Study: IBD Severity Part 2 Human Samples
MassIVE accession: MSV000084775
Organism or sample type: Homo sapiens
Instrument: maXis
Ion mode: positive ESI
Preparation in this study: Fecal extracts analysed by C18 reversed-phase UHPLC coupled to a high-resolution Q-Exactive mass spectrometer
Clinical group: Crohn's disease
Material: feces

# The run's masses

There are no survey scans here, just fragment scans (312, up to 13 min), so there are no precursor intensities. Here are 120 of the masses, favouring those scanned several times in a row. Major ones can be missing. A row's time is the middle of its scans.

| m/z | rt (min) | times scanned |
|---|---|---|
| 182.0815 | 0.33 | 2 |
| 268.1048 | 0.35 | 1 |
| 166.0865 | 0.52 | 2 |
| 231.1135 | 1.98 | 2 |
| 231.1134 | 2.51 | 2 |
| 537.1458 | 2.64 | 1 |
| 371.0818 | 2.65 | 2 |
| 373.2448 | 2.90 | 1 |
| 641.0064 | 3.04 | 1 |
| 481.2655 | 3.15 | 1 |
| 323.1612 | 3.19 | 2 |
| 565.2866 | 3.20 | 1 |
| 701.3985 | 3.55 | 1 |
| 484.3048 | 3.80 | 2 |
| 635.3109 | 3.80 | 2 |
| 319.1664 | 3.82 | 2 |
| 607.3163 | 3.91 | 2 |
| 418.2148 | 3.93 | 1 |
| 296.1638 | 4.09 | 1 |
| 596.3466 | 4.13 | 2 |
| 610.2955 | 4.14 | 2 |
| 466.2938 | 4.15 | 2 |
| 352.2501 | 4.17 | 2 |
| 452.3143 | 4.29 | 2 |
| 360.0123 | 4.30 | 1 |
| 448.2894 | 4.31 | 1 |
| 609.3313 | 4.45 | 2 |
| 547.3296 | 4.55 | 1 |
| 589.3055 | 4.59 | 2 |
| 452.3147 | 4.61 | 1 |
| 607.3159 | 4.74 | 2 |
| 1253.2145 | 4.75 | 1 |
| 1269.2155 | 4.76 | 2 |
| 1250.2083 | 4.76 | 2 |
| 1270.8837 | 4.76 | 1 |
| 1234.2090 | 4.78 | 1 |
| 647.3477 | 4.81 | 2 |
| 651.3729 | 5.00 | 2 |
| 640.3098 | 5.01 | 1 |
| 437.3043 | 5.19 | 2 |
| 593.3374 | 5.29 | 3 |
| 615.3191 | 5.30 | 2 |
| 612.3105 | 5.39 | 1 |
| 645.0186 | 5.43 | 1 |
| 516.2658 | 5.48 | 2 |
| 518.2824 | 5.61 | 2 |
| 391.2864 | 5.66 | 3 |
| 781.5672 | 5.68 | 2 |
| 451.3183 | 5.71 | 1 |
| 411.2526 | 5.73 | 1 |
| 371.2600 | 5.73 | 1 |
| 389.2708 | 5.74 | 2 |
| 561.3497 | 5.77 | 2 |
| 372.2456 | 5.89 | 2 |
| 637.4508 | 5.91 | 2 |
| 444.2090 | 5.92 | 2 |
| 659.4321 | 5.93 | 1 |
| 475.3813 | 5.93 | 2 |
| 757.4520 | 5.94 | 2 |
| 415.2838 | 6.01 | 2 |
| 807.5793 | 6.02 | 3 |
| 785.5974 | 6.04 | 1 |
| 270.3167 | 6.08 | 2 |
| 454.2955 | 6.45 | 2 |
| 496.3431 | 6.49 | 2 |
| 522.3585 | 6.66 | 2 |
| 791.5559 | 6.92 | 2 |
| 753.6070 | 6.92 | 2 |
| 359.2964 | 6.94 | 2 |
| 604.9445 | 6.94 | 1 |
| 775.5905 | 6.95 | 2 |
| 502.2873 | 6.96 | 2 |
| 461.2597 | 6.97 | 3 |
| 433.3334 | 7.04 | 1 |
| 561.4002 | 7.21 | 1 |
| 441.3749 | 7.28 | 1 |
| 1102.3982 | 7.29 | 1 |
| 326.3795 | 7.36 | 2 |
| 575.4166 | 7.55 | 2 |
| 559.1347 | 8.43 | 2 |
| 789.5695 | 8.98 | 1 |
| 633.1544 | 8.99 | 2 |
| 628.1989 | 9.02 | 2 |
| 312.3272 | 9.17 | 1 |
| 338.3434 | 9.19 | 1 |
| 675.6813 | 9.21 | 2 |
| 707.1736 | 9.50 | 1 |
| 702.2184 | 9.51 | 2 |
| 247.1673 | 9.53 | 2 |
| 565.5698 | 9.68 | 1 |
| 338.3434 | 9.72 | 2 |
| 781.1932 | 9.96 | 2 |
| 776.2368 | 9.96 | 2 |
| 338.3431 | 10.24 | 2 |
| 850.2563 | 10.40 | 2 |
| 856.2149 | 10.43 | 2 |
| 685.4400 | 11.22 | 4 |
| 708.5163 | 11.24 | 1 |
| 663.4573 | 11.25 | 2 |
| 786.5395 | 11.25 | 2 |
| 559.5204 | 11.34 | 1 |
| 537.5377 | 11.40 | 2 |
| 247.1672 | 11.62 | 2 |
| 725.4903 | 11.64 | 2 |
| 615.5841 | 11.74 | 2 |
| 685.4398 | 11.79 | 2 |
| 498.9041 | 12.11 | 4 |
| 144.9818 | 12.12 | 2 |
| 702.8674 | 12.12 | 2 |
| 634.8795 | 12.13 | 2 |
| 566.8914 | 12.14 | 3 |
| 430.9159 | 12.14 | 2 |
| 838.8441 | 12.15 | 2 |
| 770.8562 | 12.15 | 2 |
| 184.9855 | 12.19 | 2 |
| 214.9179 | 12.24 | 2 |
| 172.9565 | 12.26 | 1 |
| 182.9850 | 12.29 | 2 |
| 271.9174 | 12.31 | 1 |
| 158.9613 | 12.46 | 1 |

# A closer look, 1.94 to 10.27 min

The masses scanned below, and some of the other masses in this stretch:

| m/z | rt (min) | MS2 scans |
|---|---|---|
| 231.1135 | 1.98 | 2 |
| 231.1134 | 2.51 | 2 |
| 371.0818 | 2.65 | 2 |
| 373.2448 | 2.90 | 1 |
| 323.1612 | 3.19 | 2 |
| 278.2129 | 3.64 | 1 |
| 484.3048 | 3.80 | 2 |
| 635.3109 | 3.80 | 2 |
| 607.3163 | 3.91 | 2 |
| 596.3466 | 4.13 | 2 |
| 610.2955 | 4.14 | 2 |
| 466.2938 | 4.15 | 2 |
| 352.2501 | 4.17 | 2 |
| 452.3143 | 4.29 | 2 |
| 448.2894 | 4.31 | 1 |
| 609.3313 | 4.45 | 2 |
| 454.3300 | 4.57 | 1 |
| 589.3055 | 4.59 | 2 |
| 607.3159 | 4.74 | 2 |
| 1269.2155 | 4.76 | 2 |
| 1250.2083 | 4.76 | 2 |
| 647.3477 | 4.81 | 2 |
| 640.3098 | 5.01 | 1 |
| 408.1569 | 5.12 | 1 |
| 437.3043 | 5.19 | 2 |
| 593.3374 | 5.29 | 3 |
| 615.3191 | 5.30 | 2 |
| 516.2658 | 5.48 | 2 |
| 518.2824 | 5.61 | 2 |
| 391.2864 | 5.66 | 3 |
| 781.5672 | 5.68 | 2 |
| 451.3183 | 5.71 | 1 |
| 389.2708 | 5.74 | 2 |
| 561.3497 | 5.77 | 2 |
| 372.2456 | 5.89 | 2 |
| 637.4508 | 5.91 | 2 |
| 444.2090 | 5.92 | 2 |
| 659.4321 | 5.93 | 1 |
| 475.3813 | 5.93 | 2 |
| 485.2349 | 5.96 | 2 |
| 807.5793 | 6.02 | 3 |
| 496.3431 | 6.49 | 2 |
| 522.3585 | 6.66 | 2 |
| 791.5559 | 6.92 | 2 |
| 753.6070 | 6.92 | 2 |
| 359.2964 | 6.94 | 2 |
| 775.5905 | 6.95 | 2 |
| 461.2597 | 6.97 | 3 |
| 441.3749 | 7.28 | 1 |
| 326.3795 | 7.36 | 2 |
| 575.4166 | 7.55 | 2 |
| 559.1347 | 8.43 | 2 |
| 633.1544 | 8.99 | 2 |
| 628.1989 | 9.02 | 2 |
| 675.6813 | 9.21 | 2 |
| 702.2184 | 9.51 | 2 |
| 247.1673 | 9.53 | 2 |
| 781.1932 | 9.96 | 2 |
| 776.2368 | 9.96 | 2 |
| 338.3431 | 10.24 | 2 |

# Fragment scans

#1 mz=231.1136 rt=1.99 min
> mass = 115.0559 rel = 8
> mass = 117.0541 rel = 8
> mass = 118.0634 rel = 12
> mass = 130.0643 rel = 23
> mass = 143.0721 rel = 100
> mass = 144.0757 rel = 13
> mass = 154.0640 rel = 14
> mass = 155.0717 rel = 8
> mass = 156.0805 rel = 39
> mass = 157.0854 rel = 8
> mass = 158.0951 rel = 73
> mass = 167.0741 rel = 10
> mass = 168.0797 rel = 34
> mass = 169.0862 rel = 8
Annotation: Tetrahydroharman-3-carboxylic acid, C13H14N2O2, [M+H]+, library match (level 2). SMILES CC1NC(C(=O)O)Cc2c1[nH]c1ccccc21.
Fragment ions:
  118.0634 = C8H8N+
  130.0643 = C9H8N+ indolylmethyl (quinolinium)
  143.0721 = C10H9N+•
  154.0640 = C11H8N+ (C2H7NO2 lost)
  156.0805 = C11H10N+ (C2H5NO2 lost)
  158.0951 = C11H12N+ (C2H3NO2 lost)
  168.0797 = C12H10N+ (CH5NO2 lost)

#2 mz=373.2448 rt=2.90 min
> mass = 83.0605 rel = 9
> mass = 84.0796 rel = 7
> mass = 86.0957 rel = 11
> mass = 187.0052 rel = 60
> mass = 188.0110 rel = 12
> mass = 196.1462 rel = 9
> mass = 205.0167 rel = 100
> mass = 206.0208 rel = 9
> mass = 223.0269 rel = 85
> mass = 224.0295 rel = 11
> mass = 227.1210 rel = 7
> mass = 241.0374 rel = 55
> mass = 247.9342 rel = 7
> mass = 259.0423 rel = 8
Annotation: Low-mass fragments fit 86.0957 C5H12N+, 84.0796 C5H10N+, 83.0605 C4H7N2+. Formula: undetermined. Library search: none.

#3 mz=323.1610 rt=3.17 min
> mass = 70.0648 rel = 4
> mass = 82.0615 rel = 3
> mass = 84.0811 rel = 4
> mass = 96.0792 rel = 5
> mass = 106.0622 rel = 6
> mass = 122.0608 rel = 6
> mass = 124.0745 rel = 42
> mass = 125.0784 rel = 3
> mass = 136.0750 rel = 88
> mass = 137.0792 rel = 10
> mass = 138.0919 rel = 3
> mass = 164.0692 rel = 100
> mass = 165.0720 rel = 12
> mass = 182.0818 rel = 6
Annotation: The ion is C16H23N2O5+. (p = 0.98).
Fragment ions:
  84.0811 = C5H10N+
  96.0792 = C6H10N+
  124.0745 = C7H10NO+
  136.0750 = C8H10NO+
  164.0692 = C9H10NO2+

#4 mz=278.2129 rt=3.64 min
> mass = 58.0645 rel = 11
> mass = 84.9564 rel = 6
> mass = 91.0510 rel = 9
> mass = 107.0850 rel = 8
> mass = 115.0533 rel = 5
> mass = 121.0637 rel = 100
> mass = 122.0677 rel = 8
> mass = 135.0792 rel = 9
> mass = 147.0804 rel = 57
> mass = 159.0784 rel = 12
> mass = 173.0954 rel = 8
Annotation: Venlafaxine, COc1ccc(C(CN(C)C)C2(O)CCCCC2)cc1; C17H27NO2, [M+H]+. No standard was run. (p = 0.96).
Possible structures for C17H27NO2 [M+H]+ (probability):
  96% Venlafaxine, COc1ccc(C(CN(C)C)C2(O)CCCCC2)cc1
  4% none of these
Fragment ions:
  58.0645 = C3H8N+ dimethyliminium
  107.0850 = C8H11+
  115.0533 = C9H7+
  121.0637 = C8H9O+
  135.0792 = C9H11O+

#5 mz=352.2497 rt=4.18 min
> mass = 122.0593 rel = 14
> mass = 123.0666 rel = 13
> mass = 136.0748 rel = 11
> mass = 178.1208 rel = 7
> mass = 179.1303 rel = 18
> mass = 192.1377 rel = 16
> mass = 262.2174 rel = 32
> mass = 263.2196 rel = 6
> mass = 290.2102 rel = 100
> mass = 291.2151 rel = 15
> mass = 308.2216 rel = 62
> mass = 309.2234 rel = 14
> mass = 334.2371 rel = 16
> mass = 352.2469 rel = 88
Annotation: C20H34NO4+; most likely C20H33NO4 as [M+H]+. No structure assigned.

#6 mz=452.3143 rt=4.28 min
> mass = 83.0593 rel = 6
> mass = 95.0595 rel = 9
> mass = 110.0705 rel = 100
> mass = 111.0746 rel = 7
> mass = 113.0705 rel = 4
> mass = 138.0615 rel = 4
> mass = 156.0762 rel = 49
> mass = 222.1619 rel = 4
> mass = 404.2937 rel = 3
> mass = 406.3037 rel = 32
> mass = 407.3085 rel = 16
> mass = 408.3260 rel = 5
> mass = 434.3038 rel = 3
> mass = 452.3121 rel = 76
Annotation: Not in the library, but it fragments like FA 18:2 amide of histidine offset by +34.0055 = +H2O2. So [M+H]+ of C24H41N3O5. Probably two hydroxyls across a double bond; the site is not known. Treat the relationship as a lead only.
Fragment ions:
  83.0593 = C4H7N2+
  95.0595 = C5H7N2+
  110.0705 = C5H8N3+
  156.0762 = C6H10N3O2+
  406.3037 = C23H40N3O3+ (CH2O2 lost)
  452.3121 = C24H42N3O5+ precursor

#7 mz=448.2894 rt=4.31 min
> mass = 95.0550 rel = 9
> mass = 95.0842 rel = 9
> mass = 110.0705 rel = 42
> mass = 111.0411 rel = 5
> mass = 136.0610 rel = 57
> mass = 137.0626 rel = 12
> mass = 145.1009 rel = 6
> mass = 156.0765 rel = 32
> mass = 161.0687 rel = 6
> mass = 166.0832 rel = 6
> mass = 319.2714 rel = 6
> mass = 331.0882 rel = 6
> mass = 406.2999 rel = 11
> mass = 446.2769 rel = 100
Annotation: Low-mass fragments fit 145.1009 C11H13+, 95.0842 C7H11+. Formula: undetermined. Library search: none.

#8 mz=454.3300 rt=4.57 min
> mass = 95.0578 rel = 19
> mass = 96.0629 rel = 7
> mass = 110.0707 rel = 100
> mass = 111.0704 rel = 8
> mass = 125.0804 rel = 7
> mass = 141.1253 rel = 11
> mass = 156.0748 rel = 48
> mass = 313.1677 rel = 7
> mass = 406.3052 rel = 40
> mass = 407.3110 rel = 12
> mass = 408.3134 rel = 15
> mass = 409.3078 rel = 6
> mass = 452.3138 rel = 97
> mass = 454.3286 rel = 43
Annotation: Ion formula probably C27H45NNaO3+. This ion alone may not settle the call. (p = 0.79).
Fragment ions:
  141.1253 = C9H17O+
  406.3052 = C26H41NNaO+ (CH4O2 lost)
  454.3286 = C27H45NNaO3+ precursor

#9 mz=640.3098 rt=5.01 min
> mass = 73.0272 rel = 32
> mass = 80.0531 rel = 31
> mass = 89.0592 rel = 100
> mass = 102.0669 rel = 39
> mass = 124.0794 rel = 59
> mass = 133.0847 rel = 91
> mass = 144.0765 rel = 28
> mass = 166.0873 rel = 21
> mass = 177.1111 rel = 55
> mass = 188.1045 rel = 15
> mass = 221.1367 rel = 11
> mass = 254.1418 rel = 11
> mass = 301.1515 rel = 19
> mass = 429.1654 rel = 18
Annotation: Low-mass fragments fit 89.0592 C4H9O2+, 73.0272 C3H5O2+. Possible markers: 89.0592 (polyethylene glycol unit). Formula: undetermined. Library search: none.

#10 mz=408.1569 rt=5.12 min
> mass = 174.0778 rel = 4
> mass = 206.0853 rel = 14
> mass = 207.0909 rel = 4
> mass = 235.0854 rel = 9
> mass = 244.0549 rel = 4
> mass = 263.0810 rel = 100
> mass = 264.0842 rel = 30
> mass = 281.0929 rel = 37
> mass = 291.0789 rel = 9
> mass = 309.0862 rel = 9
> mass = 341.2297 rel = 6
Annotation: C22H22N3O5+; most likely C22H21N3O5 as [M+H]+. No structure assigned. (p = 0.91).
Possible structures for C22H21N3O5 [M+H]+ (probability):
  23% CC(C)C(NC(=O)c1cc2c([nH]c3ccccc32)c(-c2ccc(CO)o2)n1)C(=O)O (in silico)
  77% none of these
Fragment ions:
  235.0854 = C15H11N2O+
  263.0810 = C16H11N2O2+
  281.0929 = C21H13O+
  309.0862 = C17H13N2O4+ (C5H9NO lost)

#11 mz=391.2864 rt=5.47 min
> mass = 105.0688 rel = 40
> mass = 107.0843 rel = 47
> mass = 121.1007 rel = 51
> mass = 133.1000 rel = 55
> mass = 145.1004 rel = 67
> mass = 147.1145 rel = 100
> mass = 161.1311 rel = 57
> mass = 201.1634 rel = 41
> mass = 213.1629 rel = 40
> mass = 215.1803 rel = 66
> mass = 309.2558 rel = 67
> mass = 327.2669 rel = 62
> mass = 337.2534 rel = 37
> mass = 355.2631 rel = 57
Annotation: [M+H]+, C24H38O4, C1(=O)CC2C(CCC3CC(O)CCC32C)C2CCC(C(C)CCC(=O)O)C12C, 12-Ketolithocholic acid [level 2].
Fragment ions:
  105.0688 = C8H9+
  107.0843 = C8H11+
  121.1007 = C9H13+
  133.1000 = C10H13+
  145.1004 = C11H13+
  161.1311 = C12H17+
  201.1634 = C15H21+
  213.1629 = C16H21+
  309.2558 = C23H33+
  327.2669 = C23H35O+ (CH2O2 + H2O lost)

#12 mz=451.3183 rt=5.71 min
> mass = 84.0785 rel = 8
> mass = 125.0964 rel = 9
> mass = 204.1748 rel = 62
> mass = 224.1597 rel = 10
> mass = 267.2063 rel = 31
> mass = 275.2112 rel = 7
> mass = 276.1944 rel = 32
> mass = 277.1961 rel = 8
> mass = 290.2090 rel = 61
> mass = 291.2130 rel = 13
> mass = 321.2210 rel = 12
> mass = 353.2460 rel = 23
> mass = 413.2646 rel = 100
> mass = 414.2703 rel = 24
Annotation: Formula: undetermined. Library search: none.

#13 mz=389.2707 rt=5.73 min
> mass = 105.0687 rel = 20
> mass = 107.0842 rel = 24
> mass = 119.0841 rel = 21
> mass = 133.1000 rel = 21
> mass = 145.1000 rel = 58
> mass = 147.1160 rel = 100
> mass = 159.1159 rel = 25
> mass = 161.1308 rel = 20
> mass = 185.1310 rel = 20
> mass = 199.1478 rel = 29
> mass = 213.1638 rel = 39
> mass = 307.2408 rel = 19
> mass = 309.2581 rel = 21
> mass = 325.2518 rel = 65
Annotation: The ion is C24H37O4+. (p = 1.00).
Fragment ions:
  105.0687 = C8H9+
  107.0842 = C8H11+
  119.0841 = C9H11+
  133.1000 = C10H13+
  145.1000 = C11H13+
  147.1160 = C11H15+
  159.1159 = C12H15+
  161.1308 = C12H17+
  185.1310 = C14H17+
  307.2408 = C23H31+
  325.2518 = C23H33O+ (CH2O2 + H2O lost)

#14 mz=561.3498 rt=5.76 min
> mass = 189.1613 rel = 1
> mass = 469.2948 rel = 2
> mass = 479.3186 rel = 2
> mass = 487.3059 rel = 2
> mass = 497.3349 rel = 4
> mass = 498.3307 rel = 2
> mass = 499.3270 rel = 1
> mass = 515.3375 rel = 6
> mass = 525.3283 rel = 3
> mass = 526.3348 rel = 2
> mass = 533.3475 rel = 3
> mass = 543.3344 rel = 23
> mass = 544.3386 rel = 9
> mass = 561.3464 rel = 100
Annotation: Precursor loses H2O to 543.3344, CO to 533.3475, CH2O2 to 515.3375. Formula: undetermined. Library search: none.

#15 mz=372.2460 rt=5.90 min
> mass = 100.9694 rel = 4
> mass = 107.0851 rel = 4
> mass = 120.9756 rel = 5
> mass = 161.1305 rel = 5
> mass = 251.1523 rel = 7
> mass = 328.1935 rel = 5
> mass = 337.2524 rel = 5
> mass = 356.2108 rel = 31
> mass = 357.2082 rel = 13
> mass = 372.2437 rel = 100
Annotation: Low-mass fragments fit 161.1305 C12H17+, 107.0851 C8H11+. Formula: undetermined. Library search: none.

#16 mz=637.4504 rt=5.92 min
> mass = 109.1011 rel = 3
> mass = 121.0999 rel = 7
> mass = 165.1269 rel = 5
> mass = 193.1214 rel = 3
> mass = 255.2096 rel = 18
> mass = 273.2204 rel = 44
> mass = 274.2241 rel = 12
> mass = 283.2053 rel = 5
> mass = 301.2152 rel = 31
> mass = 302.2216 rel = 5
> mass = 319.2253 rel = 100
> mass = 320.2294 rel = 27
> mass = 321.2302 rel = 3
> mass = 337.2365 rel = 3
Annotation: The ion is C40H61O6+. (p = 1.00).
Fragment ions:
  121.0999 = C9H13+
  165.1269 = C11H17O+
  255.2096 = C19H27+
  273.2204 = C19H29O+
  301.2152 = C20H29O2+
  319.2253 = C20H31O3+

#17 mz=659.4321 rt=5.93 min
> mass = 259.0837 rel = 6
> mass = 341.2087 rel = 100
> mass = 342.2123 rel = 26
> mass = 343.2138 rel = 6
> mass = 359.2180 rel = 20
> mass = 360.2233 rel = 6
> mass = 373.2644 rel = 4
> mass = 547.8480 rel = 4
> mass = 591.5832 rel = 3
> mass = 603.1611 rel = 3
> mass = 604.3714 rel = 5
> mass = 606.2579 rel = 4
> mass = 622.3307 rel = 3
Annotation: The ion is C40H60NaO6+. (p = 0.98).
Fragment ions:
  341.2087 = C22H29O3+

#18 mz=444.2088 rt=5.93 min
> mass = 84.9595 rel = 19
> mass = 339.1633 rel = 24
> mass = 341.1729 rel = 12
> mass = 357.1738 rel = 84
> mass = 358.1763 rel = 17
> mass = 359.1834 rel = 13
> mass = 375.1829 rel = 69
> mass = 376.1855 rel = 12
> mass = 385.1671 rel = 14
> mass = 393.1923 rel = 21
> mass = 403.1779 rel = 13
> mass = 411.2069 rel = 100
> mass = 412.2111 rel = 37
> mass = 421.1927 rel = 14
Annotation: Formula: undetermined. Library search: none.

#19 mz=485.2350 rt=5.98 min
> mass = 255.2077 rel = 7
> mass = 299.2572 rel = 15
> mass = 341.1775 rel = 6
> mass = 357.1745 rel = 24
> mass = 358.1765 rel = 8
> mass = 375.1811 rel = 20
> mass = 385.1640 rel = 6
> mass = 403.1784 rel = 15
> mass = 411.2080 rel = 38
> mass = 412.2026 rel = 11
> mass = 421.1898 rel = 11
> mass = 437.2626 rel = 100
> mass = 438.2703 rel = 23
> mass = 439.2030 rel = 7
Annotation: Level 4: C21H33FN6O4S | [M+H]+.
Fragment ions:
  412.2026 = C20H31FN3O3S+ (CH3N3O lost)
  421.1898 = C20H28FN5O2S+•
  437.2626 = C21H34FN6O3+ (OS lost)

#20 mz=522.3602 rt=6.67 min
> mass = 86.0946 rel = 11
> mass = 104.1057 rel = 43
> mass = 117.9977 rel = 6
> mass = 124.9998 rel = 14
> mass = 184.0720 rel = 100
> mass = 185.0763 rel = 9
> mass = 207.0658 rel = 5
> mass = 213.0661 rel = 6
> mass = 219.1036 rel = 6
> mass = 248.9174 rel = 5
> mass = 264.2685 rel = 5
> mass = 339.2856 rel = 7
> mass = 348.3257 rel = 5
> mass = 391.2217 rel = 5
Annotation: Fragments are those of a lysophosphatidylcholine. Mass fits LPC 18:1, C26H52NO7P, as [M+H]+.
Fragment ions:
  104.1057 = C5H14NO+
  184.0720 = C5H15NO4P+
  213.0661 = C10H14O3P+
  339.2856 = C21H39O3+
  391.2217 = C19H36O6P+

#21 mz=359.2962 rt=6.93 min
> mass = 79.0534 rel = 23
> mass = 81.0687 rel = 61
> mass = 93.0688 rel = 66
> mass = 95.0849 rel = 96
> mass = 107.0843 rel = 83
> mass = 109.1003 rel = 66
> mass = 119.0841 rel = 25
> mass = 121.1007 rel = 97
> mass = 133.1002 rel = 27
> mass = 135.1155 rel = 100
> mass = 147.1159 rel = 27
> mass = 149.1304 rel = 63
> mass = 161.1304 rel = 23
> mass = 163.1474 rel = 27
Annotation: The ion is C24H39O2+. (p = 1.00). Class: Steroids and steroid derivatives.
Fragment ions:
  79.0534 = C6H7+
  81.0687 = C6H9+
  93.0688 = C7H9+
  95.0849 = C7H11+
  107.0843 = C8H11+
  109.1003 = C8H13+
  119.0841 = C9H11+
  121.1007 = C9H13+
  133.1002 = C10H13+
  135.1155 = C10H15+
  147.1159 = C11H15+
  149.1304 = C11H17+
  161.1304 = C12H17+
  163.1474 = C12H19+

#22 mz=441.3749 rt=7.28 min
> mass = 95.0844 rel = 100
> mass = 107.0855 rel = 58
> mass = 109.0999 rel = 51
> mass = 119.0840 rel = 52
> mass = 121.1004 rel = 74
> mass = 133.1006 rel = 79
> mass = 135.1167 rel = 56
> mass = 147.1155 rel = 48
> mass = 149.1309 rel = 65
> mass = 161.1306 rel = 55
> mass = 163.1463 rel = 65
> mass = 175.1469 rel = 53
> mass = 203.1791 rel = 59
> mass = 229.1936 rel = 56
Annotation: The ion is C30H49O2+. (p = 1.00). Class: Prenol lipids.
Fragment ions:
  95.0844 = C7H11+
  107.0855 = C8H11+
  109.0999 = C8H13+
  119.0840 = C9H11+
  121.1004 = C9H13+
  133.1006 = C10H13+
  135.1167 = C10H15+
  147.1155 = C11H15+
  149.1309 = C11H17+
  161.1306 = C12H17+
  163.1463 = C12H19+
  175.1469 = C13H19+
  229.1936 = C17H25+

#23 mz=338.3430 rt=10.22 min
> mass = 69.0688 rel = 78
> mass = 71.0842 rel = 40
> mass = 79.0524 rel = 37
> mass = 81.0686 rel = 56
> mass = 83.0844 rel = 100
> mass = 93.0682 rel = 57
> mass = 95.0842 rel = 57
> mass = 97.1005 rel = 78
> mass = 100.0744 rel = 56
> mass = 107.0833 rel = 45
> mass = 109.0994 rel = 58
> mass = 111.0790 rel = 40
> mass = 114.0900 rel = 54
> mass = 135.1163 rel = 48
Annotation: C22H43NO, [M+H]+: FA 22:1 amide or an isomer (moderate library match). Class: fatty acid amide.
Fragment ions:
  69.0688 = C5H9+
  71.0842 = C5H11+
  81.0686 = C6H9+
  83.0844 = C6H11+
  93.0682 = C7H9+
  95.0842 = C7H11+
  97.1005 = C7H13+
  100.0744 = C5H10NO+
  109.0994 = C8H13+
  111.0790 = C7H11O+
  114.0900 = C6H12NO+
  135.1163 = C10H15+

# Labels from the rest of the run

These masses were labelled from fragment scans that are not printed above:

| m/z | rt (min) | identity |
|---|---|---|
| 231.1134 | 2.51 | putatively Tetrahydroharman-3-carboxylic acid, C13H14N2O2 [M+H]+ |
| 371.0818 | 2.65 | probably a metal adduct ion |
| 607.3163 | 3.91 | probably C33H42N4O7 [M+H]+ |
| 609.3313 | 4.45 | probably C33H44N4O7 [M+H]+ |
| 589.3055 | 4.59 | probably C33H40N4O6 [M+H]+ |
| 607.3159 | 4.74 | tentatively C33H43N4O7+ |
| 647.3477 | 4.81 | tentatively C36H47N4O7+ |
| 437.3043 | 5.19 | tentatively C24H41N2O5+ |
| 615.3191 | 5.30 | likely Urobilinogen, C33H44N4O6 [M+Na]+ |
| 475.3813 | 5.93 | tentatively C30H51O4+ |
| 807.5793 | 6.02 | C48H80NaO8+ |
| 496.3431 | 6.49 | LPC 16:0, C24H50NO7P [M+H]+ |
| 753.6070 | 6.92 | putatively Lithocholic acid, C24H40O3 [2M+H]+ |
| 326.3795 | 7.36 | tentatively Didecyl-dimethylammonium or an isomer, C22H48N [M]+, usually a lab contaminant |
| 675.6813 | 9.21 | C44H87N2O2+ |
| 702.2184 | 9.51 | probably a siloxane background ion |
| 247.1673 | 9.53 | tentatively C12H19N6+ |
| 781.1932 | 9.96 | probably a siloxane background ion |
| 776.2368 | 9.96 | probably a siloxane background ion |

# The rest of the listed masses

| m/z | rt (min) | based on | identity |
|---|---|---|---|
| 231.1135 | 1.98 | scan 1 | putatively Tetrahydroharman-3-carboxylic acid, C13H14N2O2 [M+H]+ |
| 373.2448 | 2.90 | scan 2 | unassigned |
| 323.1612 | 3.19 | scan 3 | C16H23N2O5+ |
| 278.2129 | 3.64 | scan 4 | Venlafaxine, C17H27NO2 [M+H]+ |
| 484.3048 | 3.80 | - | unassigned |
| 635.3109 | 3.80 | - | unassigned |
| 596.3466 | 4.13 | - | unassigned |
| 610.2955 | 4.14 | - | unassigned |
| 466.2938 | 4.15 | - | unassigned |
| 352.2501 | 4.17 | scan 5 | probably C20H33NO4 [M+H]+ |
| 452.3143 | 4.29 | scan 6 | probably C24H41N3O5 [M+H]+ |
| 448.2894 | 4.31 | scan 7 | unassigned |
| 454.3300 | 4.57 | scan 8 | tentatively C27H45NNaO3+ |
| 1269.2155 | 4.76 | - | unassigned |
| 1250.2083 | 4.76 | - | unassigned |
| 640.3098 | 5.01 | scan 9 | unassigned |
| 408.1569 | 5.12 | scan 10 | probably C22H21N3O5 [M+H]+ |
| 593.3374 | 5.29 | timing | probably [M+H]+ of the molecule that gives 615.3191 (likely Urobilinogen) |
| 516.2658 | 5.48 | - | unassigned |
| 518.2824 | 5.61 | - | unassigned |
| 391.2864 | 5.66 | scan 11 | putatively 12-Ketolithocholic acid, C24H38O4 [M+H]+ |
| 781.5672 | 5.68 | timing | probably [2M+H]+ of the molecule that gives 391.2864 (putatively 12-Ketolithocholic acid) |
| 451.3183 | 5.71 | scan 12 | unassigned |
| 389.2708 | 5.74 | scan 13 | C24H37O4+ |
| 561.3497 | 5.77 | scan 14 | unassigned |
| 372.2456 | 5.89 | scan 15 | unassigned |
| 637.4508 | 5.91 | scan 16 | C40H61O6+ |
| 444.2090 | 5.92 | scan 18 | unassigned |
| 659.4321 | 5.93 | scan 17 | C40H60NaO6+ |
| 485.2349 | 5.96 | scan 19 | probably C21H33FN6O4S [M+H]+ |
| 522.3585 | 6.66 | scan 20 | LPC 18:1, C26H52NO7P [M+H]+ |
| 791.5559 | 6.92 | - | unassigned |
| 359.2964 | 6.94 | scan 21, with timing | probably [M+H-H2O]+ of the molecule that gives 753.6070 (putatively Lithocholic acid) |
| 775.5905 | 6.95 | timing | probably [2M+Na]+ of the molecule that gives 753.6070 (putatively Lithocholic acid) |
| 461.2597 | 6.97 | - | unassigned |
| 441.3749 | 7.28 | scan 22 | C30H49O2+ |
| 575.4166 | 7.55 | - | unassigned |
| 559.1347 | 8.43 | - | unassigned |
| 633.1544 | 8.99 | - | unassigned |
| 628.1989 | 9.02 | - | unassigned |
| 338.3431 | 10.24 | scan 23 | tentatively FA 22:1 amide or an isomer, C22H43NO [M+H]+, usually a lab contaminant |

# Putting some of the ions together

- At 5.30 min, 2 masses probably come from one molecule, likely Urobilinogen (C33H44N4O6): 615.3191 [M+Na]+ and 593.3374 [M+H]+.
- At 5.66 min, 2 masses probably come from one molecule, putatively 12-Ketolithocholic acid (C24H38O4): 391.2864 [M+H]+ and 781.5672 [2M+H]+.
- At 6.92 min, 3 masses probably come from one molecule, putatively Lithocholic acid (C24H40O3): 753.6070 [2M+H]+, 359.2964 [M+H-H2O]+ and 775.5905 [2M+Na]+.